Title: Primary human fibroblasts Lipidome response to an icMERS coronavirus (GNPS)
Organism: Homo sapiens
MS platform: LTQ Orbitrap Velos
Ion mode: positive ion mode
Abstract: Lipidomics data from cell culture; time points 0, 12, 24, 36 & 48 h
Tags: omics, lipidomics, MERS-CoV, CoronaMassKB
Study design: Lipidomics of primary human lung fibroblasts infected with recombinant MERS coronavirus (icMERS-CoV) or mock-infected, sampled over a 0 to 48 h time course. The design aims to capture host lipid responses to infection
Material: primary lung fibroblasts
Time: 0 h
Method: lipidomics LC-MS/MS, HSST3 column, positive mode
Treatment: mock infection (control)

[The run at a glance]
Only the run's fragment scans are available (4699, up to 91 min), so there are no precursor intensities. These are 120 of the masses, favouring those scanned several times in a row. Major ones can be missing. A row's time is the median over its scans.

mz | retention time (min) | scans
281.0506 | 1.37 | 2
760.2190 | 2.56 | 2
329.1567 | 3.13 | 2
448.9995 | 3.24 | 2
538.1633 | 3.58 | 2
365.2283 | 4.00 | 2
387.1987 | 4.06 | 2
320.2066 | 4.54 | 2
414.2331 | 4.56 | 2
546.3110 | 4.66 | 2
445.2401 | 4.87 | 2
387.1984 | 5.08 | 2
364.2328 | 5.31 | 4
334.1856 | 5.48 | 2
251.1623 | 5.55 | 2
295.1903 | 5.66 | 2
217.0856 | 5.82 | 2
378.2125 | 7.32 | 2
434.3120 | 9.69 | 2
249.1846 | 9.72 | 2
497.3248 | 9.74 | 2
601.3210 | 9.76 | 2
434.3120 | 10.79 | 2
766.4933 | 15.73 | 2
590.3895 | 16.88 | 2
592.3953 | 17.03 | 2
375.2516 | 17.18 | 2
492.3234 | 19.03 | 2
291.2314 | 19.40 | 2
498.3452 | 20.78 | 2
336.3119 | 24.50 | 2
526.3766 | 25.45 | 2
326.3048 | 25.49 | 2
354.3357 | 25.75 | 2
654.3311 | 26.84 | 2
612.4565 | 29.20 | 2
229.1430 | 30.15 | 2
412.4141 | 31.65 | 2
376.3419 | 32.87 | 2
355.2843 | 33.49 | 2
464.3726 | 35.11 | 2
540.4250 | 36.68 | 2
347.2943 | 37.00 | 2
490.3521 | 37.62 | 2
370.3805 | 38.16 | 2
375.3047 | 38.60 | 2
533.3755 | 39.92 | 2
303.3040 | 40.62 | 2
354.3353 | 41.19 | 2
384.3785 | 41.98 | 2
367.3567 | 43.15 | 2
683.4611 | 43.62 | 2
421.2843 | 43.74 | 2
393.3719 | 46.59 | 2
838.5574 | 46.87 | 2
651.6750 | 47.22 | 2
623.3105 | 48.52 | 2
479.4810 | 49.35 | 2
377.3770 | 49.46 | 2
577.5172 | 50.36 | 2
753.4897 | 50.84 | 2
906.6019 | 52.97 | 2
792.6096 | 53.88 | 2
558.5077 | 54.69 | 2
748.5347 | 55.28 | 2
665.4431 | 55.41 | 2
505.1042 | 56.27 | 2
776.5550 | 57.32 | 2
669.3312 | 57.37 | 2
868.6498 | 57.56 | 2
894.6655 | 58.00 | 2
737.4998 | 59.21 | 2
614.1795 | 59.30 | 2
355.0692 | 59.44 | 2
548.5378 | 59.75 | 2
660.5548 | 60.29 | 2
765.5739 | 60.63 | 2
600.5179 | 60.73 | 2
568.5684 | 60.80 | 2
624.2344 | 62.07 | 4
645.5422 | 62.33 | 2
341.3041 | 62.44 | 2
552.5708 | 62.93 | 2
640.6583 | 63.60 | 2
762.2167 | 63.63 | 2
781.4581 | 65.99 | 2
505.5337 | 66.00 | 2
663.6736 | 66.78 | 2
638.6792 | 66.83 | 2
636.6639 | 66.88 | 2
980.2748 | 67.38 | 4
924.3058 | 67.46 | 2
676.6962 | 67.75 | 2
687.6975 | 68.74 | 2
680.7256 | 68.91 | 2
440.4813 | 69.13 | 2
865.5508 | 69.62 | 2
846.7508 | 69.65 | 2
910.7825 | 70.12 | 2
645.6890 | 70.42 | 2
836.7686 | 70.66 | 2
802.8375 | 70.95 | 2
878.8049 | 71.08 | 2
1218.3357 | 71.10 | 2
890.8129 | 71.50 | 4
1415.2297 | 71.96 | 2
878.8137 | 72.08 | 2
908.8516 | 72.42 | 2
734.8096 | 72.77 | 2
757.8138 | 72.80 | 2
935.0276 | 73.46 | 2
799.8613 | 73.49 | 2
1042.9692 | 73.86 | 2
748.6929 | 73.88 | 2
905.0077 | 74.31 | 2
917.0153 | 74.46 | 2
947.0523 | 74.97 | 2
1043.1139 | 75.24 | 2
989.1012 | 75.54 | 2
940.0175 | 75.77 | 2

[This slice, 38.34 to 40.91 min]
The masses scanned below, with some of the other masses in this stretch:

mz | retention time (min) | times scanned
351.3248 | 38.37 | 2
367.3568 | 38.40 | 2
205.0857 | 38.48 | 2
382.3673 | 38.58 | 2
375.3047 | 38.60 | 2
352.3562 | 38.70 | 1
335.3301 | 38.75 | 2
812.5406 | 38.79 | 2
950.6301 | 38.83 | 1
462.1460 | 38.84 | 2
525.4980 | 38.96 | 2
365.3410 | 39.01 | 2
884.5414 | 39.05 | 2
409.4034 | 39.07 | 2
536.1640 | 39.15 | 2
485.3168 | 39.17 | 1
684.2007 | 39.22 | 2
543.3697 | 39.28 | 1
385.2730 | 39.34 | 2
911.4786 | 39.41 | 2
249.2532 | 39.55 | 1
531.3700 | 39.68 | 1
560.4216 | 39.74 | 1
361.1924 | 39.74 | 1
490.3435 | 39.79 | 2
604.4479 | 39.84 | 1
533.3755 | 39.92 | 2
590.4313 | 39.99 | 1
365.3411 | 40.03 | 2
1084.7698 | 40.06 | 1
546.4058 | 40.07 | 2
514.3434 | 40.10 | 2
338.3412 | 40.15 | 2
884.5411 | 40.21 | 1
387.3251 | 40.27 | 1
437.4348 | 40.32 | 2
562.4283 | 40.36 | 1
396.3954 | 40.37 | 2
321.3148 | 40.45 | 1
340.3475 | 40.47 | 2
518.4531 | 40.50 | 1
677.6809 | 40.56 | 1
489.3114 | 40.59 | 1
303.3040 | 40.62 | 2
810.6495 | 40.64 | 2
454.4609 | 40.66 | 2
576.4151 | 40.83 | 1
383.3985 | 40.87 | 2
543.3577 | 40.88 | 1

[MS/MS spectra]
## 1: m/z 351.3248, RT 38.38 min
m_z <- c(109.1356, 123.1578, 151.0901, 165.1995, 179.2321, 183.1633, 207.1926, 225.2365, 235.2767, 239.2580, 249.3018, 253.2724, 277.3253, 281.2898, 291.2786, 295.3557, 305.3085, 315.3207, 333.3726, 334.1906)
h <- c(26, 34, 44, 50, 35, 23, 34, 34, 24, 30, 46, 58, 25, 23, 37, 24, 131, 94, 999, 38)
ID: Ion formula C23H43O2+; adduct and structure open. This scan alone may not settle the call. Some main peaks are unassigned, so the spectrum may be mixed.

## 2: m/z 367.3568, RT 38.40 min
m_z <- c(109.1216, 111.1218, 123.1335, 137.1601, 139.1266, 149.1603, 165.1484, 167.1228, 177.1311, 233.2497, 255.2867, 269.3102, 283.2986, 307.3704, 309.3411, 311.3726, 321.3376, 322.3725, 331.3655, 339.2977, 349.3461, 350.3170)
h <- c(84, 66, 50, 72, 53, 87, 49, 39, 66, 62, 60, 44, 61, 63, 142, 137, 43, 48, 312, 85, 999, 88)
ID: Likely the lipid FA 24:1 (C24H46O2, [M+H]+). Confidence 0.77.
Peak formulas, by exact mass: 283.2986 C19H39O+ (C5H8O lost) | 349.3461 C24H45O+ (H2O lost)

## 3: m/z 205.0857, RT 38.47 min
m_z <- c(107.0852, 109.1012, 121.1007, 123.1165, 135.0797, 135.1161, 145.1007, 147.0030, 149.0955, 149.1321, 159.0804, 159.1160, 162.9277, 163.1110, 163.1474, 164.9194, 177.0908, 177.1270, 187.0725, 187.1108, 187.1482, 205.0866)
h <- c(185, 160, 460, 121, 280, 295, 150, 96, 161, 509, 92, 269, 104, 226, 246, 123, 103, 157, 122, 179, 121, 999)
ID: Ion formula C12H13O3+; adduct and structure open.

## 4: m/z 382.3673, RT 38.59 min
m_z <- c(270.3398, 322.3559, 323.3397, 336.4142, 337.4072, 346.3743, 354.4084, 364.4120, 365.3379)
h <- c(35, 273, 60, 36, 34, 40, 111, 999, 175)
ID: Ion formula probably C24H48NO2+. Some main peaks are unassigned, so the spectrum may be mixed.

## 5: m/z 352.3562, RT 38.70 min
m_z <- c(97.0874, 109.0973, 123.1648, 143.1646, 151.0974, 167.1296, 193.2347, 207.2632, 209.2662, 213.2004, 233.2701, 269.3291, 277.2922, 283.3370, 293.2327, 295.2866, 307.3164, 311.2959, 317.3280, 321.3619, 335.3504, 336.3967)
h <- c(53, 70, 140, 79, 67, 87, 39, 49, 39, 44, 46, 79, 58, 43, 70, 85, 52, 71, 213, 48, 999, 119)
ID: Ion formula probably C23H46NO+.

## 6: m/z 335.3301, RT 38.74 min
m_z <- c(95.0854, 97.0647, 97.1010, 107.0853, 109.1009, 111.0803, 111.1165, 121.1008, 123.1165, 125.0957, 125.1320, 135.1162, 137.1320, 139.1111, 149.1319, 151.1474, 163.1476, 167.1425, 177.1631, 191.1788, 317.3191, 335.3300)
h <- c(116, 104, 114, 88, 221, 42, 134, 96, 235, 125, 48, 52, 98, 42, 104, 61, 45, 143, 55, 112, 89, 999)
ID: Level 3: related to the [M+H-H2O]+ ion of Lactobacillic acid, CCCCCCC1CC1CCCCCCCCCC(=O)O, with +C4H8 (+56.0626 Da). (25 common, 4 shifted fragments) Ion formula C23H43O+. The scaffold is a hypothesis.
Peak formulas, by exact mass: 95.0854 C7H11+ | 97.0647 C6H9O+ | 97.1010 C7H13+ | 107.0853 C8H11+ | 109.1009 C8H13+ | 111.0803 C7H11O+ | 111.1165 C8H15+ | 121.1008 C9H13+ | 123.1165 C9H15+ | 125.0957 C8H13O+ | 125.1320 C9H17+ | 135.1162 C10H15+ | 137.1320 C10H17+ (C13H26O lost) | 139.1111 C9H15O+ (C14H28 lost) | 149.1319 C11H17+ (C12H26O lost) | 151.1474 C11H19+ (C12H24O lost) | 163.1476 C12H19+ (C11H24O lost) | 167.1425 C11H19O+ (C12H24 lost) | 177.1631 C13H21+ (C10H22O lost) | 191.1788 C14H23+ (C9H20O lost) | 317.3191 C23H41+ (H2O lost) | 335.3300 precursor

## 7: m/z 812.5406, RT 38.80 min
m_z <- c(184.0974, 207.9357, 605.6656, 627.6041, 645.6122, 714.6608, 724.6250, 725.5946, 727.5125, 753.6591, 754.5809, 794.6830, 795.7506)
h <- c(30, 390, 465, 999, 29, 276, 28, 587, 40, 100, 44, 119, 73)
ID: Ion formula probably C44H79NO10P+. Some main peaks are unassigned, so the spectrum may be mixed.

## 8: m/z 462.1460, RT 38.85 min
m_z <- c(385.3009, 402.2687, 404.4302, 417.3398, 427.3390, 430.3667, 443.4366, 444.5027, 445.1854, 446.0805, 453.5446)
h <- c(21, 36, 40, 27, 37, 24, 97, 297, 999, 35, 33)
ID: Ion formula probably C22H30ClNNaO4S+. This scan alone may not settle the call. Some main peaks are unassigned, so the spectrum may be mixed.

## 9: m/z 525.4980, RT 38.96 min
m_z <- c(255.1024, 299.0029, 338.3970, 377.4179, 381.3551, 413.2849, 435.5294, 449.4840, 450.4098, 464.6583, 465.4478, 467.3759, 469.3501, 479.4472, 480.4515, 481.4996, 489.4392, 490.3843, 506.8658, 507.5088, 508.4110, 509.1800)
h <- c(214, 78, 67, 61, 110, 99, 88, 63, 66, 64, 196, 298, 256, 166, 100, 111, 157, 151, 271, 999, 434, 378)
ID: Ion formula probably C32H65N2O3+. This scan alone may not settle the call.

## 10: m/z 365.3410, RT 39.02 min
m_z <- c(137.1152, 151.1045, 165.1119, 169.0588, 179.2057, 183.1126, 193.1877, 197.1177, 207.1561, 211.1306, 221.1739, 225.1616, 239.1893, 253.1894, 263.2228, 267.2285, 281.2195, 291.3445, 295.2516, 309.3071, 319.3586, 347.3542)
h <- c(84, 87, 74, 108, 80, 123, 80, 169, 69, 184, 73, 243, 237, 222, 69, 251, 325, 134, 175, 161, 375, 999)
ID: Ion formula C24H45O2+; adduct and structure open. This scan alone may not settle the call. Some main peaks are unassigned, so the spectrum may be mixed.

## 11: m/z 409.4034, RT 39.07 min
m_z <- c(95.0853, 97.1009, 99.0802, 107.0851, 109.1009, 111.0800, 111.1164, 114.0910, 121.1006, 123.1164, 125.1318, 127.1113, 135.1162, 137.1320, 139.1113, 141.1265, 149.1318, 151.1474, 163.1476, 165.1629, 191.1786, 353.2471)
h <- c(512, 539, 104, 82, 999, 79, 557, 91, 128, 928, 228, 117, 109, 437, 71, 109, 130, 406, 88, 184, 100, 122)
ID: Ion C27H53O2+, likely [M+H]+ of C27H52O2; structure open. Confidence 0.94.
Peak formulas, by exact mass: 95.0853 C7H11+ | 97.1009 C7H13+ | 99.0802 C6H11O+ | 107.0851 C8H11+ | 109.1009 C8H13+ | 111.0800 C7H11O+ | 111.1164 C8H15+ | 121.1006 C9H13+ | 123.1164 C9H15+ | 125.1318 C9H17+ | 127.1113 C8H15O+ | 135.1162 C10H15+ | 137.1320 C10H17+ | 139.1113 C9H15O+ | 141.1265 C9H17O+ | 149.1318 C11H17+ | 151.1474 C11H19+ | 163.1476 C12H19+ | 165.1629 C12H21+ | 191.1786 C14H23+

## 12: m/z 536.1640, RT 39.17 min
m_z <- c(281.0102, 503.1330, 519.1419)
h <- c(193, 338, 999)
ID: Reads as siloxane background ion. This scan alone may not settle the call. Confidence 0.93.

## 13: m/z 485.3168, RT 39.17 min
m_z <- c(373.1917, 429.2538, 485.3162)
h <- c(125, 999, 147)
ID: Ion formula probably C30H46O3P+. Confidence 0.60.
Peak formulas, by exact mass: 373.1917 C22H30O3P+ (C8H16 lost) | 429.2538 C26H38O3P+ (C4H8 lost) | 485.3162 precursor

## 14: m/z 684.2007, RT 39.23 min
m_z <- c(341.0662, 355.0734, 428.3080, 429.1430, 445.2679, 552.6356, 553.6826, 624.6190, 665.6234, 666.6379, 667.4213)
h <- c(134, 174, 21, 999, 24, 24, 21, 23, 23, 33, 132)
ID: Reads as siloxane background ion. This scan alone may not settle the call. Confidence 0.93.

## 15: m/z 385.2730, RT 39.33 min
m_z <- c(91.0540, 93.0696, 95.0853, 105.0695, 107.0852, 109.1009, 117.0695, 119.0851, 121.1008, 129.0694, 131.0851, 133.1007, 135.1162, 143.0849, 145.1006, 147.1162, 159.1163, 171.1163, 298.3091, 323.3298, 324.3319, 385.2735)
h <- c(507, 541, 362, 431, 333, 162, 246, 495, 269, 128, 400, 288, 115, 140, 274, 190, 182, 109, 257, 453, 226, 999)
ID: Ion formula C25H37O3+; adduct and structure open. Confidence 1.00.
Peak formulas, by exact mass: 91.0540 C7H7+ | 93.0696 C7H9+ | 95.0853 C7H11+ | 105.0695 C8H9+ | 107.0852 C8H11+ | 109.1009 C8H13+ | 117.0695 C9H9+ | 119.0851 C9H11+ | 121.1008 C9H13+ | 129.0694 C10H9+ | 131.0851 C10H11+ | 133.1007 C10H13+ | 135.1162 C10H15+ | 143.0849 C11H11+ | 145.1006 C11H13+ | 147.1162 C11H15+ | 159.1163 C12H15+ | 171.1163 C13H15+ | 385.2735 precursor

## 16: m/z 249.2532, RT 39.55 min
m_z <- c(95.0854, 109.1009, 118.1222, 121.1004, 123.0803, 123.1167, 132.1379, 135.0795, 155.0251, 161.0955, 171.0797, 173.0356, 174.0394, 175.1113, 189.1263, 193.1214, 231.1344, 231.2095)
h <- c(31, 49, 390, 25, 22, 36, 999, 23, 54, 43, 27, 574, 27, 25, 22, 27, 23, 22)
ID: By mass alone: 132.1379 C7H18NO+, 118.1222 C6H16NO+.

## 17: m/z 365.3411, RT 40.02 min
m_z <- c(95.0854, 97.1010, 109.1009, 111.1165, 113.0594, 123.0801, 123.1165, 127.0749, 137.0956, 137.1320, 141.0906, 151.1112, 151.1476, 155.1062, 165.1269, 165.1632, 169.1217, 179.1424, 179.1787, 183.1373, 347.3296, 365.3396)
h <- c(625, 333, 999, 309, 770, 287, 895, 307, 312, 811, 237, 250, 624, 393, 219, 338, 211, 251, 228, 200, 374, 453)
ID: Ion formula C24H45O2+; adduct and structure open. Confidence 0.96.
Peak formulas, by exact mass: 95.0854 C7H11+ | 97.1010 C7H13+ | 109.1009 C8H13+ | 111.1165 C8H15+ | 113.0594 C6H9O2+ | 123.0801 C8H11O+ | 123.1165 C9H15+ | 127.0749 C7H11O2+ | 137.0956 C9H13O+ | 137.1320 C10H17+ | 141.0906 C8H13O2+ | 151.1112 C10H15O+ | 151.1476 C11H19+ | 155.1062 C9H15O2+ | 165.1269 C11H17O+ | 165.1632 C12H21+ | 169.1217 C10H17O2+ (C14H28 lost) | 179.1424 C12H19O+ (C12H26O lost) | 179.1787 C13H23+ (C11H22O2 lost) | 183.1373 C11H19O2+ (C13H26 lost) | 347.3296 C24H43O+ (H2O lost) | 365.3396 precursor

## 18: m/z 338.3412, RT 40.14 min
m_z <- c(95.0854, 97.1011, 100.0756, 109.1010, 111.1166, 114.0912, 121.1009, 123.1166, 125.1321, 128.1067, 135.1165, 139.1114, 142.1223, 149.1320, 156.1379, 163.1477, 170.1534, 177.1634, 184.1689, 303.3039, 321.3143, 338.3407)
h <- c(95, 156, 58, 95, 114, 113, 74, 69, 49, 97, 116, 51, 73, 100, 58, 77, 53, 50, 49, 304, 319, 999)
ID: Ion C22H44NO+, likely [M+H]+ of C22H43NO; structure open. Confidence 0.98. Likely class: Fatty Acyls.
Peak formulas, by exact mass: 95.0854 C7H11+ | 97.1011 C7H13+ | 100.0756 C5H10NO+ | 109.1010 C8H13+ | 111.1166 C8H15+ | 114.0912 C6H12NO+ | 121.1009 C9H13+ | 123.1166 C9H15+ | 125.1321 C9H17+ | 128.1067 C7H14NO+ | 135.1165 C10H15+ | 139.1114 C9H15O+ (C13H29N lost) | 142.1223 C8H16NO+ (C14H28 lost) | 149.1320 C11H17+ | 156.1379 C9H18NO+ (C13H26 lost) | 163.1477 C12H19+ | 170.1534 C10H20NO+ (C12H24 lost) | 177.1634 C13H21+ | 184.1689 C11H22NO+ (C11H22 lost) | 303.3039 C22H39+ (H2O + NH3 lost) | 321.3143 C22H41O+ (NH3 lost) | 338.3407 precursor

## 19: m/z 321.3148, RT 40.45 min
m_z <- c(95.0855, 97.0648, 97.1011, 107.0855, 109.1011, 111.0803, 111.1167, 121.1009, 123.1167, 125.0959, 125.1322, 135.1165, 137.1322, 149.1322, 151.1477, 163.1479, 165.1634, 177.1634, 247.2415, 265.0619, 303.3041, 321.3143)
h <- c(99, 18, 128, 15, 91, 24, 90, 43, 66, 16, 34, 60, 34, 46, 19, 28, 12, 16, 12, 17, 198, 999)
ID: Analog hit: Lactobacillic acid | CCCCCCC1CC1CCCCCCCCCC(=O)O | [M+H-H2O]+ | delta +42.0470 | +C3H6. (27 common, 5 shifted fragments) That gives C22H41O+.
Peak formulas, by exact mass: 95.0855 C7H11+ | 97.0648 C6H9O+ | 97.1011 C7H13+ | 107.0855 C8H11+ | 109.1011 C8H13+ | 111.0803 C7H11O+ | 111.1167 C8H15+ | 121.1009 C9H13+ | 123.1167 C9H15+ (C13H26O lost) | 125.0959 C8H13O+ (C14H28 lost) | 125.1322 C9H17+ (C13H24O lost) | 135.1165 C10H15+ (C12H26O lost) | 137.1322 C10H17+ (C12H24O lost) | 149.1322 C11H17+ (C11H24O lost) | 151.1477 C11H19+ (C11H22O lost) | 163.1479 C12H19+ (C10H22O lost) | 165.1634 C12H21+ (C10H20O lost) | 177.1634 C13H21+ (C9H20O lost) | 247.2415 C18H31+ (C4H10O lost) | 303.3041 C22H39+ (H2O lost) | 321.3143 precursor

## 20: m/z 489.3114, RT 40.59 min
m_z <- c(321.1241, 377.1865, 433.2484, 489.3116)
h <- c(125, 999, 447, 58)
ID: Ion C29H46O4P+, likely [M+H]+ of C29H45O4P; structure open. Confidence 0.92.
Peak formulas, by exact mass: 321.1241 C17H22O4P+ (C12H24 lost) | 377.1865 C21H30O4P+ (C8H16 lost) | 433.2484 C25H38O4P+ (C4H8 lost) | 489.3116 precursor
Structure candidates for C29H45O4P [M+H]+, most likely first: bis(2,4-ditert-butylphenyl) methyl phosphate, COP(=O)(Oc1ccc(C(C)(C)C)cc1C(C)(C)C)Oc1ccc(C(C)(C)C)cc1C(C)(C)C, p=20% | not listed, p=80%

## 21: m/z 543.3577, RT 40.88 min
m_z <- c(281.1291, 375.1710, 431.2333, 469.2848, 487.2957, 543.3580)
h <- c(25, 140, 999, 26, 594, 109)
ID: Ion C33H52O4P+, likely [M+H]+ of C33H51O4P; structure open. Confidence 0.91.
Peak formulas, by exact mass: 375.1710 C21H28O4P+ (C12H24 lost) | 431.2333 C25H36O4P+ (C8H16 lost) | 487.2957 C29H44O4P+ (C4H8 lost) | 543.3580 precursor

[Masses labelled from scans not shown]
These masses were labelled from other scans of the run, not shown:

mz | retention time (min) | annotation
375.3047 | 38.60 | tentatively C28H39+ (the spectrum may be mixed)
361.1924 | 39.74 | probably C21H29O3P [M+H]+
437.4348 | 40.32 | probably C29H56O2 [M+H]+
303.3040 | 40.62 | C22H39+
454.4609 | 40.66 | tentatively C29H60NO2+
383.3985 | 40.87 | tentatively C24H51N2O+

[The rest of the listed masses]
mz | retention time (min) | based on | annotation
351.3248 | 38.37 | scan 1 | probably C23H43O2+ (the spectrum may be mixed)
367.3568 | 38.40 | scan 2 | likely FA 24:1, C24H46O2 [M+H]+
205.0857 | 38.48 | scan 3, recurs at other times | probably C12H13O3+ (perhaps background, or a peak's tail)
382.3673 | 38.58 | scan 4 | tentatively C24H48NO2+ (the spectrum may be mixed)
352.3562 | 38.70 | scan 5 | tentatively C23H46NO+
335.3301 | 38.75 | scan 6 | C23H43O+
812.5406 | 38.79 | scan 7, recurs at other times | tentatively C44H79NO10P+ (the spectrum may be mixed) (perhaps background, or a peak's tail)
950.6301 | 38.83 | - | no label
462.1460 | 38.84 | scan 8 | tentatively C22H30ClNNaO4S+ (the spectrum may be mixed)
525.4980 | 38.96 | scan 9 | tentatively C32H65N2O3+
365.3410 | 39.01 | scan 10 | probably C24H45O2+ (the spectrum may be mixed)
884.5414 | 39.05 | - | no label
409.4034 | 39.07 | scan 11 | probably C27H52O2 [M+H]+
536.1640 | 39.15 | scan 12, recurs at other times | probably a siloxane background ion (perhaps background, or a peak's tail)
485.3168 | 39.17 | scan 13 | tentatively C30H46O3P+
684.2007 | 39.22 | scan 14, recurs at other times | probably a siloxane background ion (perhaps background, or a peak's tail)
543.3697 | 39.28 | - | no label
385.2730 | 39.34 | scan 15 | C25H37O3+
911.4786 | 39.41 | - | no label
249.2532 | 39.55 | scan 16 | no label
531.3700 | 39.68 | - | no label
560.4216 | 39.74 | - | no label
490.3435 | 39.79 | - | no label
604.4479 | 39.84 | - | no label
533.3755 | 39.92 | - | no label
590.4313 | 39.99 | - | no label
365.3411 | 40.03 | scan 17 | C24H45O2+
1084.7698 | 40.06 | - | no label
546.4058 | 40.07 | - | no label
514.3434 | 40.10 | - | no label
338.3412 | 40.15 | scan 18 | probably C22H43NO [M+H]+
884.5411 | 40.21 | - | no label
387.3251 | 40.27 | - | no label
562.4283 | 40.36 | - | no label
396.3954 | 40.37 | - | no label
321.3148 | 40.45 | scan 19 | C22H41O+
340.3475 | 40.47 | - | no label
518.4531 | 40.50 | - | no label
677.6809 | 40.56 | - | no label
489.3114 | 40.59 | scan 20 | probably C29H45O4P [M+H]+
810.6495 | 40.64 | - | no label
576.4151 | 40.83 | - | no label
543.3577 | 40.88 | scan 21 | probably C33H51O4P [M+H]+